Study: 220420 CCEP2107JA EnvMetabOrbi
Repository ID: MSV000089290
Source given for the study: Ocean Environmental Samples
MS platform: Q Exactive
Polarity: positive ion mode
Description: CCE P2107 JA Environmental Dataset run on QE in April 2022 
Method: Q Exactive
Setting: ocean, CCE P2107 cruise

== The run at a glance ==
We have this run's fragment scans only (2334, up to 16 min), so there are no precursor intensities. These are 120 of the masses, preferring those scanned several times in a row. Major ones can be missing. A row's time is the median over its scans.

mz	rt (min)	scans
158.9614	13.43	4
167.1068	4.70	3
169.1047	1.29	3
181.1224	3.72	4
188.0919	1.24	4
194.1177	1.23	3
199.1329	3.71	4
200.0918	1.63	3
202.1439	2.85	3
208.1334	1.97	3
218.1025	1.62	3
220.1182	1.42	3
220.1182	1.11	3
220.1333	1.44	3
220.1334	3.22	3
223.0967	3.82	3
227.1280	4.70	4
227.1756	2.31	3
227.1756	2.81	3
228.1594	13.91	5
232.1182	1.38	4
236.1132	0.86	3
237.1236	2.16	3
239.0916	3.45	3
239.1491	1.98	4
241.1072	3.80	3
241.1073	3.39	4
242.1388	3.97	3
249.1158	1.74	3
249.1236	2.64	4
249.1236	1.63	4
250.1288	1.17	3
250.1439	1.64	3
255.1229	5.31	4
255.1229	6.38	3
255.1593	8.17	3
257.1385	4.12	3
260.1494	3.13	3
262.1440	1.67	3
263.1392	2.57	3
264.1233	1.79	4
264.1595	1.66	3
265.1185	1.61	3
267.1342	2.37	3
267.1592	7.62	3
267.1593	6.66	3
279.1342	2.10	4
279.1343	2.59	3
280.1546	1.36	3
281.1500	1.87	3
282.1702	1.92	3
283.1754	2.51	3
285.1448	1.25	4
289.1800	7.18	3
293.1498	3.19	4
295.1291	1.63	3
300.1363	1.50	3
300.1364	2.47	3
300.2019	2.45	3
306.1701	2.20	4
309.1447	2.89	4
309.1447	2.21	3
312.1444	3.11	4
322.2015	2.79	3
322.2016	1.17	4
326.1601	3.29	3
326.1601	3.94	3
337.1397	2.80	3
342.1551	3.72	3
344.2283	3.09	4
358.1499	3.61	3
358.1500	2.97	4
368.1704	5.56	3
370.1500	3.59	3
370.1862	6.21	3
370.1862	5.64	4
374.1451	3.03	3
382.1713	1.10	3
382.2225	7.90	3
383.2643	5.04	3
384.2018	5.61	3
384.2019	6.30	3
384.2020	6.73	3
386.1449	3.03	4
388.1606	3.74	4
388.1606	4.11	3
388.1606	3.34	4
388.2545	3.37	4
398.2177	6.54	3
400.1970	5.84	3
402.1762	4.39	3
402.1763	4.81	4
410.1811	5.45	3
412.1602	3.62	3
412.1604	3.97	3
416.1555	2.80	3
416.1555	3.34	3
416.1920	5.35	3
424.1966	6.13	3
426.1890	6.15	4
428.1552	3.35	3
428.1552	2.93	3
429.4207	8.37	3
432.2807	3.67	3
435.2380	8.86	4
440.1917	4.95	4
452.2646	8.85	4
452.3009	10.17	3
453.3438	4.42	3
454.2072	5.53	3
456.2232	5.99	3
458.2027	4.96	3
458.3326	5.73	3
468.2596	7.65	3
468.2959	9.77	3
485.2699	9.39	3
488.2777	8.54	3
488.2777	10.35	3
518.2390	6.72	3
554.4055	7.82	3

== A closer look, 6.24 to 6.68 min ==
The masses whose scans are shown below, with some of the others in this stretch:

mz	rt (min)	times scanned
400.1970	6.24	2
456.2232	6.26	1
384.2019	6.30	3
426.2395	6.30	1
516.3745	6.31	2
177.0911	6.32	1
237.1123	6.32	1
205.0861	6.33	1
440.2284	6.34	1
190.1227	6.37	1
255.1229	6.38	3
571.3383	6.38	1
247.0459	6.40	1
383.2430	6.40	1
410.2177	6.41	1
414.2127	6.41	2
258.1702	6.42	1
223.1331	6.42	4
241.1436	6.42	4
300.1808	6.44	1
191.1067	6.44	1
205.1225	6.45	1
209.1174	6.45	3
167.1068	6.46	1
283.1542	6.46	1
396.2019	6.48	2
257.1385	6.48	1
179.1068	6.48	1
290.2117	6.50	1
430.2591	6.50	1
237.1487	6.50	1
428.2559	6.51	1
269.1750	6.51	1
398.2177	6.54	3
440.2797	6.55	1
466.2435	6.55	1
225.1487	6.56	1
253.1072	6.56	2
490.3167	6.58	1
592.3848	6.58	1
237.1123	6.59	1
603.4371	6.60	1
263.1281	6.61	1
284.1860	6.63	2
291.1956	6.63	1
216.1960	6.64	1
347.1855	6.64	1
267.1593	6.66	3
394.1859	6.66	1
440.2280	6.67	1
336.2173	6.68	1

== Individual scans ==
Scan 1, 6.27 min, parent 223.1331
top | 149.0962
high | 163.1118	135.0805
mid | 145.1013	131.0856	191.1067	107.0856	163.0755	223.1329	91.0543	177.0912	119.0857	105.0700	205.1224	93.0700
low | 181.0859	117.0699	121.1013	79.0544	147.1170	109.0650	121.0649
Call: Level 3: related to the [M+H-H2O]+ ion of Methyl jasmonate, CCC=CCC1C(=O)CCC1CC(=O)OC, with +O (+15.9949 Da). Ion formula C13H19O3+. The link is tentative.
Assigned peaks:
  223.1329 = C13H19O3+ precursor
  205.1224 = C13H17O2+ (H2O lost)
  191.1067 = C12H15O2+ (CH4O lost)
  181.0859 = C10H13O3+ (C3H6 lost)
  163.1118 = C11H15O+ (C2H4O2 lost)
  147.1170 = C11H15+ (C2H4O3 lost)
  135.0805 = C9H11O+ (C4H8O2 lost)
  121.0649 = C8H9O+
  119.0857 = C9H11+
  109.0650 = C7H9O+
  107.0856 = C8H11+
  105.0700 = C8H9+
  93.0700 = C7H9+
  91.0543 = C7H7+
  79.0544 = C6H7+

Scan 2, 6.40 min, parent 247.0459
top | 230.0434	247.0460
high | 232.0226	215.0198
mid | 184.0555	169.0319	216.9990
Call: Likely formula C10H14O3S2 ([M+H]+, ion C10H15O3S2+). Confidence 0.93.
Assigned peaks:
  247.0460 = C10H15O3S2+ precursor
  232.0226 = C9H12O3S2+•
  230.0434 = C10H14O2S2+•
  216.9990 = C8H9O3S2+ (C2H6 lost)
  215.0198 = C9H11O2S2+ (CH4O lost)
  184.0555 = C9H12O2S+•
  169.0319 = C8H9O2S+ (C2H6OS lost)

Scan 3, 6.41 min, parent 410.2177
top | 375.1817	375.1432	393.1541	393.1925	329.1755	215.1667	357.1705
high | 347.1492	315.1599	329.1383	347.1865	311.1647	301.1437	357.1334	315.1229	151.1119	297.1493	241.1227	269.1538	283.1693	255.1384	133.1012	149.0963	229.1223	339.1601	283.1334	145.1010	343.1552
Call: Composition C21H32NO7+; not identified further. Confidence 1.00.
Assigned peaks:
  375.1817 = C21H27O6+ (H2O + NH3 lost)
  357.1705 = C21H25O5+ (2 H2O + NH3 lost)
  347.1865 = C20H27O5+ (CH5NO2 lost)
  347.1492 = C19H23O6+
  343.1552 = C20H23O5+
  339.1601 = C21H23O4+
  329.1755 = C20H25O4+
  329.1383 = C19H21O5+
  315.1599 = C19H23O4+
  315.1229 = C18H19O5+
  311.1647 = C20H23O3+
  301.1437 = C18H21O4+
  297.1493 = C19H21O3+
  283.1693 = C19H23O2+
  283.1334 = C18H19O3+
  269.1538 = C18H21O2+
  229.1223 = C15H17O2+
  215.1667 = C15H21N+•
  151.1119 = C10H15O+

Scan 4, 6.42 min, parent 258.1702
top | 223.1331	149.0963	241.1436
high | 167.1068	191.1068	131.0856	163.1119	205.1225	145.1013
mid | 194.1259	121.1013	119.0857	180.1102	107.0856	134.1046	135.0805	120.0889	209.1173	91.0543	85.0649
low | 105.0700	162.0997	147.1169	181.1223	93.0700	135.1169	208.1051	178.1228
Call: Composition C13H24NO4+; not identified further. Confidence 1.00.
Assigned peaks:
  241.1436 = C13H21O4+ (NH3 lost)
  223.1331 = C13H19O3+ (H2O + NH3 lost)
  209.1173 = C12H17O3+
  205.1225 = C13H17O2+ (2 H2O + NH3 lost)
  191.1068 = C12H15O2+
  167.1068 = C10H15O2+ (C3H9NO2 lost)
  163.1119 = C11H15O+
  135.0805 = C9H11O+
  119.0857 = C9H11+
  107.0856 = C8H11+
  91.0543 = C7H7+
  85.0649 = C5H9O+

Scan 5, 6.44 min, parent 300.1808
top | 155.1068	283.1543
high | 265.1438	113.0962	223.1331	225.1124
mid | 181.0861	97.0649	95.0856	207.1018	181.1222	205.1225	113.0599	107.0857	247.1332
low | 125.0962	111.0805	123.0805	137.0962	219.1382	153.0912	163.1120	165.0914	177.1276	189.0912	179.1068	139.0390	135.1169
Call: Likely formula C15H22O5 ([M+NH4]+, ion C15H26NO5+). Confidence 0.99.
Assigned peaks:
  283.1543 = C15H23O5+ (NH3 lost)
  265.1438 = C15H21O4+ (H2O + NH3 lost)
  247.1332 = C15H19O3+ (2 H2O + NH3 lost)
  225.1124 = C12H17O4+ (C3H9NO lost)
  223.1331 = C13H19O3+ (C2H7NO2 lost)
  207.1018 = C12H15O3+
  205.1225 = C13H17O2+
  181.1222 = C11H17O2+
  181.0861 = C10H13O3+
  155.1068 = C9H15O2+
  113.0962 = C7H13O+
  113.0599 = C6H9O2+
  107.0857 = C8H11+
  97.0649 = C6H9O+
  95.0856 = C7H11+

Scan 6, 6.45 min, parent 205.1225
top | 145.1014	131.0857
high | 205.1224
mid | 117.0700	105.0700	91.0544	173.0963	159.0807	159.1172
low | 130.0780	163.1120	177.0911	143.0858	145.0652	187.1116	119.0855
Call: Composition C13H17O2+; not identified further. Confidence 1.00.
Assigned peaks:
  205.1224 = C13H17O2+ precursor
  173.0963 = C12H13O+ (CH4O lost)
  159.1172 = C12H15+ (CH2O2 lost)
  159.0807 = C11H11O+ (C2H6O lost)
  117.0700 = C9H9+ (C4H8O2 lost)
  105.0700 = C8H9+
  91.0544 = C7H7+

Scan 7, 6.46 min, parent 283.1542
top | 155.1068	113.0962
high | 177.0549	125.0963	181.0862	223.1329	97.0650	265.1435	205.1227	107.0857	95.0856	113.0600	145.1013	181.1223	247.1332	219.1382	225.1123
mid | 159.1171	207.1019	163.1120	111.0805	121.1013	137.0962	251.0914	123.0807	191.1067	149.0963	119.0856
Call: Appears at about the same time as scan 5, and the two masses fit one molecule, C15H22O5, as [M+NH4]+ there and [M+H]+ here. So this ion is probably C15H23O5+.
Assigned peaks:
  265.1435 = C15H21O4+ (H2O lost)
  247.1332 = C15H19O3+ (2 H2O lost)
  225.1123 = C12H17O4+ (C3H6O lost)
  223.1329 = C13H19O3+ (C2H4O2 lost)
  219.1382 = C14H19O2+ (CH2O2 + H2O lost)
  207.1019 = C12H15O3+ (C3H8O2 lost)
  205.1227 = C13H17O2+ (C2H6O3 lost)
  191.1067 = C12H15O2+ (C3H8O3 lost)
  181.1223 = C11H17O2+
  181.0862 = C10H13O3+
  163.1120 = C11H15O+
  159.1171 = C12H15+
  155.1068 = C9H15O2+
  137.0962 = C9H13O+
  125.0963 = C8H13O+
  123.0807 = C8H11O+
  119.0856 = C9H11+
  113.0962 = C7H13O+
  113.0600 = C6H9O2+
  111.0805 = C7H11O+
  107.0857 = C8H11+
  97.0650 = C6H9O+
  95.0856 = C7H11+

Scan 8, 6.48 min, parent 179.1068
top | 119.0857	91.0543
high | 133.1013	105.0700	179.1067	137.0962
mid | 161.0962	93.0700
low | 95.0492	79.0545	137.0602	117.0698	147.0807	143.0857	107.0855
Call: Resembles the [M+H-H2O]+ spectrum of 3-hydroxy-4,6-nonadienoic acid (CCC=CC=CC(O)CC(=O)O, m/z 153.0910); the precursor differs by +C2H2. Ion formula C11H15O2+. Suggests C2H2 more (two carbons and a double bond). The formula is firmer than the structure.
Assigned peaks:
  179.1067 = C11H15O2+ precursor
  161.0962 = C11H13O+ (H2O lost)
  143.0857 = C11H11+ (2 H2O lost)
  137.0962 = C9H13O+ (C2H2O lost)
  137.0602 = C8H9O2+ (C3H6 lost)
  119.0857 = C9H11+ (C2H4O2 lost)
  117.0698 = C9H9+ (C2H6O2 lost)
  107.0855 = C8H11+ (C3H4O2 lost)
  105.0700 = C8H9+ (C3H6O2 lost)
  95.0492 = C6H7O+ (C5H8O lost)
  93.0700 = C7H9+ (C4H6O2 lost)
  91.0543 = C7H7+ (C4H8O2 lost)
  79.0545 = C6H7+

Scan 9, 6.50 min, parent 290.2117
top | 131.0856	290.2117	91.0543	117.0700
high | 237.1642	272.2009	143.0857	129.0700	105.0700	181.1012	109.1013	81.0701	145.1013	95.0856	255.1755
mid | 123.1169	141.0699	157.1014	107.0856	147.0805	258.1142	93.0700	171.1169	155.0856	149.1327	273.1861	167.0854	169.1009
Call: Composition C18H28NO2+; not identified further. Confidence 0.99.
Assigned peaks:
  290.2117 = C18H28NO2+ precursor
  273.1861 = C18H25O2+ (NH3 lost)
  272.2009 = C18H26NO+ (H2O lost)
  255.1755 = C18H23O+ (H2O + NH3 lost)
  237.1642 = C18H21+ (2 H2O + NH3 lost)
  171.1169 = C13H15+
  157.1014 = C12H13+
  155.0856 = C12H11+
  149.1327 = C11H17+
  147.0805 = C10H11O+
  143.0857 = C11H11+
  141.0699 = C11H9+
  129.0700 = C10H9+
  123.1169 = C9H15+
  117.0700 = C9H9+
  109.1013 = C8H13+
  107.0856 = C8H11+
  105.0700 = C8H9+
  95.0856 = C7H11+
  93.0700 = C7H9+
  91.0543 = C7H7+
  81.0701 = C6H9+

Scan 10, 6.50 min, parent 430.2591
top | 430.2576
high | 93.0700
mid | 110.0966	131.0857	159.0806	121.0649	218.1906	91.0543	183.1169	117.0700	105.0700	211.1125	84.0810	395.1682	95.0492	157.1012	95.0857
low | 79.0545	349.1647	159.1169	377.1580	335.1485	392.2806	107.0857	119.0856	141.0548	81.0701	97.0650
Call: Composition C25H36NO5+; not identified further. Confidence 0.97.
Assigned peaks:
  430.2576 = C25H36NO5+ precursor
  218.1906 = C15H24N+
  211.1125 = C15H15O+
  183.1169 = C14H15+
  159.1169 = C12H15+
  159.0806 = C11H11O+
  157.1012 = C12H13+
  141.0548 = C7H9O3+
  121.0649 = C8H9O+
  119.0856 = C9H11+
  117.0700 = C9H9+
  110.0966 = C7H12N+
  107.0857 = C8H11+
  105.0700 = C8H9+
  97.0650 = C6H9O+
  95.0857 = C7H11+
  95.0492 = C6H7O+
  93.0700 = C7H9+
  91.0543 = C7H7+
  84.0810 = C5H10N+
  81.0701 = C6H9+
  79.0545 = C6H7+

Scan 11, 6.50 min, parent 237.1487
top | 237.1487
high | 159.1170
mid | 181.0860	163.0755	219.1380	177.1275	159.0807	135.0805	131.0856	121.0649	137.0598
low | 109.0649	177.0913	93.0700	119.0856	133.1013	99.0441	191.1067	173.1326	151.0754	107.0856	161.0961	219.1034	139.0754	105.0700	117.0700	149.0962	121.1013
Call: Likely formula C14H20O3 ([M+H]+, ion C14H21O3+). Confidence 0.90.
Assigned peaks:
  237.1487 = C14H21O3+ precursor
  219.1380 = C14H19O2+ (H2O lost)
  191.1067 = C12H15O2+ (C2H6O lost)
  181.0860 = C10H13O3+ (C4H8 lost)
  177.1275 = C12H17O+ (C2H4O2 lost)
  177.0913 = C11H13O2+ (C3H8O lost)
  173.1326 = C13H17+ (CH2O2 + H2O lost)
  163.0755 = C10H11O2+ (C4H10O lost)
  161.0961 = C11H13O+ (C3H8O2 lost)
  159.1170 = C12H15+ (C2H6O3 lost)
  159.0807 = C11H11O+
  151.0754 = C9H11O2+ (C5H10O lost)
  139.0754 = C8H11O2+ (C6H10O lost)
  137.0598 = C8H9O2+
  135.0805 = C9H11O+
  121.0649 = C8H9O+
  119.0856 = C9H11+
  117.0700 = C9H9+
  109.0649 = C7H9O+
  107.0856 = C8H11+
  105.0700 = C8H9+
  99.0441 = C5H7O2+
  93.0700 = C7H9+

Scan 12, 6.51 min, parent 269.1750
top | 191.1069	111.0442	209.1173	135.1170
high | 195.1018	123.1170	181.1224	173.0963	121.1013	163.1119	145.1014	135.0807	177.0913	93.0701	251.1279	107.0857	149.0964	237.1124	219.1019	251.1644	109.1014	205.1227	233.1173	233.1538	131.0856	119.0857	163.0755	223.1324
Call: Composition C15H25O4+; not identified further. Confidence 1.00.
Assigned peaks:
  251.1644 = C15H23O3+ (H2O lost)
  233.1538 = C15H21O2+ (2 H2O lost)
  223.1324 = C13H19O3+ (C2H6O lost)
  209.1173 = C12H17O3+ (C3H8O lost)
  205.1227 = C13H17O2+
  195.1018 = C11H15O3+ (C4H10O lost)
  191.1069 = C12H15O2+
  181.1224 = C11H17O2+ (C4H8O2 lost)
  173.0963 = C12H13O+
  163.1119 = C11H15O+
  135.1170 = C10H15+
  135.0807 = C9H11O+
  123.1170 = C9H15+
  119.0857 = C9H11+
  111.0442 = C6H7O2+
  109.1014 = C8H13+
  107.0857 = C8H11+
  93.0701 = C7H9+

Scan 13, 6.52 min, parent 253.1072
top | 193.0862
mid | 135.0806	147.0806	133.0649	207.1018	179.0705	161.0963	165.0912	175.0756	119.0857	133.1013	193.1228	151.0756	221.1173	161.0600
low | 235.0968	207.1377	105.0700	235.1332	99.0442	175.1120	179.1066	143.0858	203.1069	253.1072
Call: Composition C13H17O5+; not identified further. Confidence 1.00.
Assigned peaks:
  253.1072 = C13H17O5+ precursor
  207.1018 = C12H15O3+ (CH2O2 lost)
  193.0862 = C11H13O3+ (C2H4O2 lost)
  179.0705 = C10H11O3+ (C3H6O2 lost)
  175.0756 = C11H11O2+ (C2H6O3 lost)
  165.0912 = C10H13O2+ (C3H4O3 lost)
  161.0963 = C11H13O+ (C2H4O4 lost)
  161.0600 = C10H9O2+ (C3H8O3 lost)
  151.0756 = C9H11O2+
  147.0806 = C10H11O+
  135.0806 = C9H11O+
  133.0649 = C9H9O+
  119.0857 = C9H11+

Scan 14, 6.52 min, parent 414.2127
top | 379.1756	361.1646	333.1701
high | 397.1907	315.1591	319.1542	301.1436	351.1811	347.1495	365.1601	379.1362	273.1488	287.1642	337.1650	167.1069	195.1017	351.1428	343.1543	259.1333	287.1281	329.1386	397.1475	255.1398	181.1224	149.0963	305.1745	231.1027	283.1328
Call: Likely formula C20H28O8 ([M+NH4]+, ion C20H32NO8+). Confidence 0.96.
Assigned peaks:
  379.1756 = C20H27O7+ (H2O + NH3 lost)
  365.1601 = C19H25O7+
  361.1646 = C20H25O6+ (2 H2O + NH3 lost)
  351.1811 = C19H27O6+ (CH5NO2 lost)
  347.1495 = C19H23O6+
  343.1543 = C20H23O5+
  337.1650 = C18H25O6+ (C2H7NO2 lost)
  333.1701 = C19H25O5+
  329.1386 = C19H21O5+
  319.1542 = C18H23O5+
  315.1591 = C19H23O4+
  305.1745 = C18H25O4+
  301.1436 = C18H21O4+
  287.1642 = C18H23O3+
  287.1281 = C17H19O4+
  283.1328 = C18H19O3+
  273.1488 = C17H21O3+
  195.1017 = C11H15O3+
  181.1224 = C11H17O2+
  167.1069 = C10H15O2+

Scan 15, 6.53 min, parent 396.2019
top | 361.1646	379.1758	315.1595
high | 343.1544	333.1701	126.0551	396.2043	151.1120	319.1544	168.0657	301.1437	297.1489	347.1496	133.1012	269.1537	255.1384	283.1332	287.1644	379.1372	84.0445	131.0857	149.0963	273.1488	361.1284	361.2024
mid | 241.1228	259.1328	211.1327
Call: Composition C20H30NO7+; not identified further. Confidence 1.00.
Assigned peaks:
  396.2043 = C20H30NO7+ precursor
  379.1758 = C20H27O7+ (NH3 lost)
  361.1646 = C20H25O6+ (H2O + NH3 lost)
  347.1496 = C19H23O6+
  343.1544 = C20H23O5+ (2 H2O + NH3 lost)
  333.1701 = C19H25O5+ (CH5NO2 lost)
  319.1544 = C18H23O5+ (C2H7NO2 lost)
  315.1595 = C19H23O4+
  301.1437 = C18H21O4+
  297.1489 = C19H21O3+
  287.1644 = C18H23O3+
  283.1332 = C18H19O3+
  273.1488 = C17H21O3+
  269.1537 = C18H21O2+
  259.1328 = C16H19O3+
  255.1384 = C17H19O2+
  211.1327 = C12H19O3+
  168.0657 = C8H10NO3+
  151.1120 = C10H15O+

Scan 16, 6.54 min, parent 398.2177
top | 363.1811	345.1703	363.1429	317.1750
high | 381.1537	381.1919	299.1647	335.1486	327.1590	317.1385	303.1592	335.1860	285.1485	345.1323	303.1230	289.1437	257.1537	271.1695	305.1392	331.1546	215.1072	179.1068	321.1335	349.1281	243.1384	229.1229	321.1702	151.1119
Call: Likely formula C20H28O7 ([M+NH4]+, ion C20H32NO7+). Confidence 0.99.
Assigned peaks:
  381.1919 = C20H29O7+ (NH3 lost)
  363.1811 = C20H27O6+ (H2O + NH3 lost)
  345.1703 = C20H25O5+ (2 H2O + NH3 lost)
  335.1860 = C19H27O5+ (CH5NO2 lost)
  335.1486 = C18H23O6+
  331.1546 = C19H23O5+
  327.1590 = C20H23O4+
  321.1702 = C18H25O5+ (C2H7NO2 lost)
  321.1335 = C17H21O6+
  317.1750 = C19H25O4+
  317.1385 = C18H21O5+
  305.1392 = C17H21O5+
  303.1592 = C18H23O4+
  303.1230 = C17H19O5+
  299.1647 = C19H23O3+
  289.1437 = C17H21O4+
  285.1485 = C18H21O3+
  271.1695 = C18H23O2+
  257.1537 = C17H21O2+
  215.1072 = C14H15O2+
  179.1068 = C11H15O2+
  151.1119 = C10H15O+

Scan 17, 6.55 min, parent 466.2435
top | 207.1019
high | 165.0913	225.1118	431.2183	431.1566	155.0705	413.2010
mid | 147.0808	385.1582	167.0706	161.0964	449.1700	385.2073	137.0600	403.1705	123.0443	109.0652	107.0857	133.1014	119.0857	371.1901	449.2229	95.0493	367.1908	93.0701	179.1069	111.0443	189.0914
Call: Composition C24H36NO8+; not identified further. Confidence 0.94.
Assigned peaks:
  367.1908 = C23H27O4+
  225.1118 = C12H17O4+
  207.1019 = C12H15O3+
  189.0914 = C12H13O2+
  179.1069 = C11H15O2+
  167.0706 = C9H11O3+
  165.0913 = C10H13O2+
  161.0964 = C11H13O+
  155.0705 = C8H11O3+
  147.0808 = C10H11O+
  137.0600 = C8H9O2+
  123.0443 = C7H7O2+
  119.0857 = C9H11+
  111.0443 = C6H7O2+
  109.0652 = C7H9O+
  107.0857 = C8H11+
  95.0493 = C6H7O+
  93.0701 = C7H9+

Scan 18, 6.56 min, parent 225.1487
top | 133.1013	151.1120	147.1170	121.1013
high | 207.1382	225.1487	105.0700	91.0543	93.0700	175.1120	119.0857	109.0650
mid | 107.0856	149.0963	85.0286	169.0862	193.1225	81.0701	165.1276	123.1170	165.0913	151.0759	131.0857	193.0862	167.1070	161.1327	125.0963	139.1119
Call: Likely formula C13H20O3 ([M+H]+, ion C13H21O3+). Confidence 0.95.
Chance of each structure for C13H20O3 [M+H]+:
  Methyl jasmonate, CCC=CCC1C(=O)CCC1CC(=O)OC: 0.22
  none of these: 0.78
Assigned peaks:
  225.1487 = C13H21O3+ precursor
  207.1382 = C13H19O2+ (H2O lost)
  193.1225 = C12H17O2+ (CH4O lost)
  175.1120 = C12H15O+
  169.0862 = C9H13O3+ (C4H8 lost)
  167.1070 = C10H15O2+ (C3H6O lost)
  165.1276 = C11H17O+ (C2H4O2 lost)
  165.0913 = C10H13O2+ (C3H8O lost)
  161.1327 = C12H17+ (CH2O2 + H2O lost)
  151.1120 = C10H15O+ (C3H6O2 lost)
  151.0759 = C9H11O2+ (C4H10O lost)
  147.1170 = C11H15+ (C2H6O3 lost)
  139.1119 = C9H15O+ (C4H6O2 lost)
  125.0963 = C8H13O+
  123.1170 = C9H15+
  119.0857 = C9H11+
  109.0650 = C7H9O+
  107.0856 = C8H11+
  105.0700 = C8H9+
  93.0700 = C7H9+
  91.0543 = C7H7+
  85.0286 = C4H5O2+
  81.0701 = C6H9+

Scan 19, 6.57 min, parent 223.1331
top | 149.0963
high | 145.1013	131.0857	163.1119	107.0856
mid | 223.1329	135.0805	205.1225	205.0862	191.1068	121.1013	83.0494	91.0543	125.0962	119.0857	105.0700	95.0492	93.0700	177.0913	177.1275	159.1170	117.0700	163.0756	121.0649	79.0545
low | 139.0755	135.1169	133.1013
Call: Composition C13H19O3+; not identified further. Confidence 1.00.
Assigned peaks:
  223.1329 = C13H19O3+ precursor
  205.1225 = C13H17O2+ (H2O lost)
  191.1068 = C12H15O2+ (CH4O lost)
  177.1275 = C12H17O+ (CH2O2 lost)
  177.0913 = C11H13O2+ (C2H6O lost)
  163.1119 = C11H15O+ (C2H4O2 lost)
  163.0756 = C10H11O2+ (C3H8O lost)
  159.1170 = C12H15+ (CH2O2 + H2O lost)
  135.0805 = C9H11O+ (C4H8O2 lost)
  125.0962 = C8H13O+ (C5H6O2 lost)
  121.0649 = C8H9O+
  119.0857 = C9H11+
  117.0700 = C9H9+
  107.0856 = C8H11+
  105.0700 = C8H9+
  95.0492 = C6H7O+
  93.0700 = C7H9+
  91.0543 = C7H7+
  83.0494 = C5H7O+
  79.0545 = C6H7+

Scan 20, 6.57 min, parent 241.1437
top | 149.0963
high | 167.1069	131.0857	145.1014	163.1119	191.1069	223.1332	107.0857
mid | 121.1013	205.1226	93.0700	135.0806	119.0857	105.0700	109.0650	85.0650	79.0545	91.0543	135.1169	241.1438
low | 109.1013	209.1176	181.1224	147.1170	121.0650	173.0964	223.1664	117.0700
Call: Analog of 12-hydroxyjasmonic acid (O=C(O)CC1CCC(=O)C1CC=CCCO); mass difference +14.0157, +CH2. Formula C13H20O4, [M+H]+. The scaffold is a hypothesis.
Assigned peaks:
  241.1438 = C13H21O4+ precursor
  223.1332 = C13H19O3+ (H2O lost)
  209.1176 = C12H17O3+ (CH4O lost)
  205.1226 = C13H17O2+ (2 H2O lost)
  191.1069 = C12H15O2+
  181.1224 = C11H17O2+ (C2H4O2 lost)
  173.0964 = C12H13O+
  167.1069 = C10H15O2+ (C3H6O2 lost)
  163.1119 = C11H15O+ (C2H6O3 lost)
  135.1169 = C10H15+
  135.0806 = C9H11O+
  121.0650 = C8H9O+
  119.0857 = C9H11+
  117.0700 = C9H9+
  109.0650 = C7H9O+
  107.0857 = C8H11+
  105.0700 = C8H9+
  93.0700 = C7H9+
  91.0543 = C7H7+
  85.0650 = C5H9O+
  79.0545 = C6H7+

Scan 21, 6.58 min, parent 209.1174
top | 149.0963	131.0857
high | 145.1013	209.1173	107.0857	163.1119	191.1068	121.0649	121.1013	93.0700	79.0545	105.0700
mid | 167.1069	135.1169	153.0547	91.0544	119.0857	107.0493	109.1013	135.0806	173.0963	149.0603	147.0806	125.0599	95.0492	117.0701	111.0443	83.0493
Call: Composition C12H17O3+; not identified further. Confidence 1.00.
Assigned peaks:
  209.1173 = C12H17O3+ precursor
  191.1068 = C12H15O2+ (H2O lost)
  173.0963 = C12H13O+ (2 H2O lost)
  167.1069 = C10H15O2+ (C2H2O lost)
  163.1119 = C11H15O+ (CH2O2 lost)
  153.0547 = C8H9O3+ (C4H8 lost)
  149.0603 = C9H9O2+ (C3H8O lost)
  147.0806 = C10H11O+ (C2H6O2 lost)
  135.1169 = C10H15+ (C2H2O3 lost)
  135.0806 = C9H11O+ (C3H6O2 lost)
  125.0599 = C7H9O2+ (C5H8O lost)
  121.0649 = C8H9O+ (C4H8O2 lost)
  119.0857 = C9H11+ (C3H6O3 lost)
  117.0701 = C9H9+ (C3H8O3 lost)
  111.0443 = C6H7O2+ (C6H10O lost)
  109.1013 = C8H13+
  107.0857 = C8H11+
  107.0493 = C7H7O+
  105.0700 = C8H9+
  95.0492 = C6H7O+
  93.0700 = C7H9+
  91.0544 = C7H7+
  83.0493 = C5H7O+
  79.0545 = C6H7+

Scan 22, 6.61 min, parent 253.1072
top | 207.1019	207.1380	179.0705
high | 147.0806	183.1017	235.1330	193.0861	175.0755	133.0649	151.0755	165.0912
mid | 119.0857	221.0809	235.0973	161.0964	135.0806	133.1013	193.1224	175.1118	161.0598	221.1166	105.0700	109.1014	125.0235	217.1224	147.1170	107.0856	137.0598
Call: Composition C13H17O5+; not identified further. Confidence 0.99.
Assigned peaks:
  235.0973 = C13H15O4+ (H2O lost)
  221.0809 = C12H13O4+ (CH4O lost)
  207.1019 = C12H15O3+ (CH2O2 lost)
  193.0861 = C11H13O3+ (C2H4O2 lost)
  183.1017 = C10H15O3+ (C3H2O2 lost)
  179.0705 = C10H11O3+ (C3H6O2 lost)
  175.1118 = C12H15O+ (CH2O4 lost)
  175.0755 = C11H11O2+ (C2H6O3 lost)
  165.0912 = C10H13O2+ (C3H4O3 lost)
  161.0964 = C11H13O+ (C2H4O4 lost)
  161.0598 = C10H9O2+ (C3H8O3 lost)
  151.0755 = C9H11O2+
  147.1170 = C11H15+
  147.0806 = C10H11O+
  137.0598 = C8H9O2+
  135.0806 = C9H11O+
  133.0649 = C9H9O+
  125.0235 = C6H5O3+
  119.0857 = C9H11+
  109.1014 = C8H13+
  107.0856 = C8H11+
  105.0700 = C8H9+

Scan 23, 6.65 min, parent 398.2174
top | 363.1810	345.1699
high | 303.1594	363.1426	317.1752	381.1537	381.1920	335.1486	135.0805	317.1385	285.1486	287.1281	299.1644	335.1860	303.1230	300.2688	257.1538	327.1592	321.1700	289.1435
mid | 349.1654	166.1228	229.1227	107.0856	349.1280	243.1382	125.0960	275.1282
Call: Likely formula C20H28O7 ([M+NH4]+, ion C20H32NO7+). Confidence 0.97.
Assigned peaks:
  381.1920 = C20H29O7+ (NH3 lost)
  363.1810 = C20H27O6+ (H2O + NH3 lost)
  349.1654 = C19H25O6+
  345.1699 = C20H25O5+ (2 H2O + NH3 lost)
  335.1860 = C19H27O5+ (CH5NO2 lost)
  335.1486 = C18H23O6+
  327.1592 = C20H23O4+
  321.1700 = C18H25O5+ (C2H7NO2 lost)
  317.1752 = C19H25O4+
  317.1385 = C18H21O5+
  303.1594 = C18H23O4+
  303.1230 = C17H19O5+
  299.1644 = C19H23O3+
  289.1435 = C17H21O4+
  287.1281 = C17H19O4+
  285.1486 = C18H21O3+
  257.1538 = C17H21O2+
  166.1228 = C10H16NO+
  135.0805 = C9H11O+
  125.0960 = C8H13O+
  107.0856 = C8H11+

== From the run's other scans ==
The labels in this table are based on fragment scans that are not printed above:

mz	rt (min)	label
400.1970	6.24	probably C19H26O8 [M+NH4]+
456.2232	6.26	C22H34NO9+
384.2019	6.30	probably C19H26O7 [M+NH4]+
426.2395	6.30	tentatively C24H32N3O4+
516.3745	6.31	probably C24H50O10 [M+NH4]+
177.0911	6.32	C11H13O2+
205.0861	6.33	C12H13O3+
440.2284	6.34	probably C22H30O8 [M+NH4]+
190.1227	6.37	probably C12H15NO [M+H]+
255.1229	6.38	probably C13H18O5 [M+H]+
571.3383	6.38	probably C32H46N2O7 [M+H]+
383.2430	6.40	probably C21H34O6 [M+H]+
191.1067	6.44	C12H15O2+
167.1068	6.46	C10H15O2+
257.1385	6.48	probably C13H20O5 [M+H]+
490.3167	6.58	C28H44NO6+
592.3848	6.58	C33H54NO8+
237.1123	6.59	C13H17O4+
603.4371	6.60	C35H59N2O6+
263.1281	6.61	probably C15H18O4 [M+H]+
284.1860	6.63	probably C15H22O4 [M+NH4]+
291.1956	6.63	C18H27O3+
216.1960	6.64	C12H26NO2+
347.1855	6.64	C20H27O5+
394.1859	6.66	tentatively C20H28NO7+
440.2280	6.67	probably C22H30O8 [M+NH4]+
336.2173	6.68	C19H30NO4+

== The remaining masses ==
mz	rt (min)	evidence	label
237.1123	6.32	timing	probably [M+H-H2O]+ of the molecule that gives 255.1229 (C13H18O5)
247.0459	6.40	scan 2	probably C10H14O3S2 [M+H]+
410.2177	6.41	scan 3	C21H32NO7+
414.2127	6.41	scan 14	probably C20H28O8 [M+NH4]+
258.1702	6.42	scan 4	C13H24NO4+
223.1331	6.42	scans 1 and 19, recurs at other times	C13H19O3+ (perhaps background, or a peak's tail)
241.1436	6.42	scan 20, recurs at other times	probably C13H20O4 [M+H]+ (perhaps background, or a peak's tail)
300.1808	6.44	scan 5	probably C15H22O5 [M+NH4]+
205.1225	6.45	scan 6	C13H17O2+
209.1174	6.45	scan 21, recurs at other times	C12H17O3+ (perhaps background, or a peak's tail)
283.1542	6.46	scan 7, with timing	probably [M+H]+ of the molecule that gives 300.1808 (C15H22O5)
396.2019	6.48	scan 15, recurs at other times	C20H30NO7+ (perhaps background, or a peak's tail)
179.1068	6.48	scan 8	C11H15O2+
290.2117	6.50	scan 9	C18H28NO2+
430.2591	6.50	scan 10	C25H36NO5+
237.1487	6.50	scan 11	probably C14H20O3 [M+H]+
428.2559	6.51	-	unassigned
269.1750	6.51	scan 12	C15H25O4+
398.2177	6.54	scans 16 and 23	probably C20H28O7 [M+NH4]+
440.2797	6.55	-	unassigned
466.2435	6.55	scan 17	C24H36NO8+
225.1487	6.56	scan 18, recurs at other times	probably C13H20O3 [M+H]+ (perhaps background, or a peak's tail)
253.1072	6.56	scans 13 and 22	C13H17O5+
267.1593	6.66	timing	probably [M+H]+ of the molecule that gives 284.1860 (C15H22O4)

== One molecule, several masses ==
- At 6.38 min, 2 masses probably come from one molecule, C13H18O5: 255.1229 [M+H]+ and 237.1123 [M+H-H2O]+.
- At 6.44 min, 2 masses probably come from one molecule, C15H22O5: 300.1808 [M+NH4]+ and 283.1542 [M+H]+.
- At 6.63 min, 2 masses probably come from one molecule, C15H22O4: 284.1860 [M+NH4]+ and 267.1593 [M+H]+.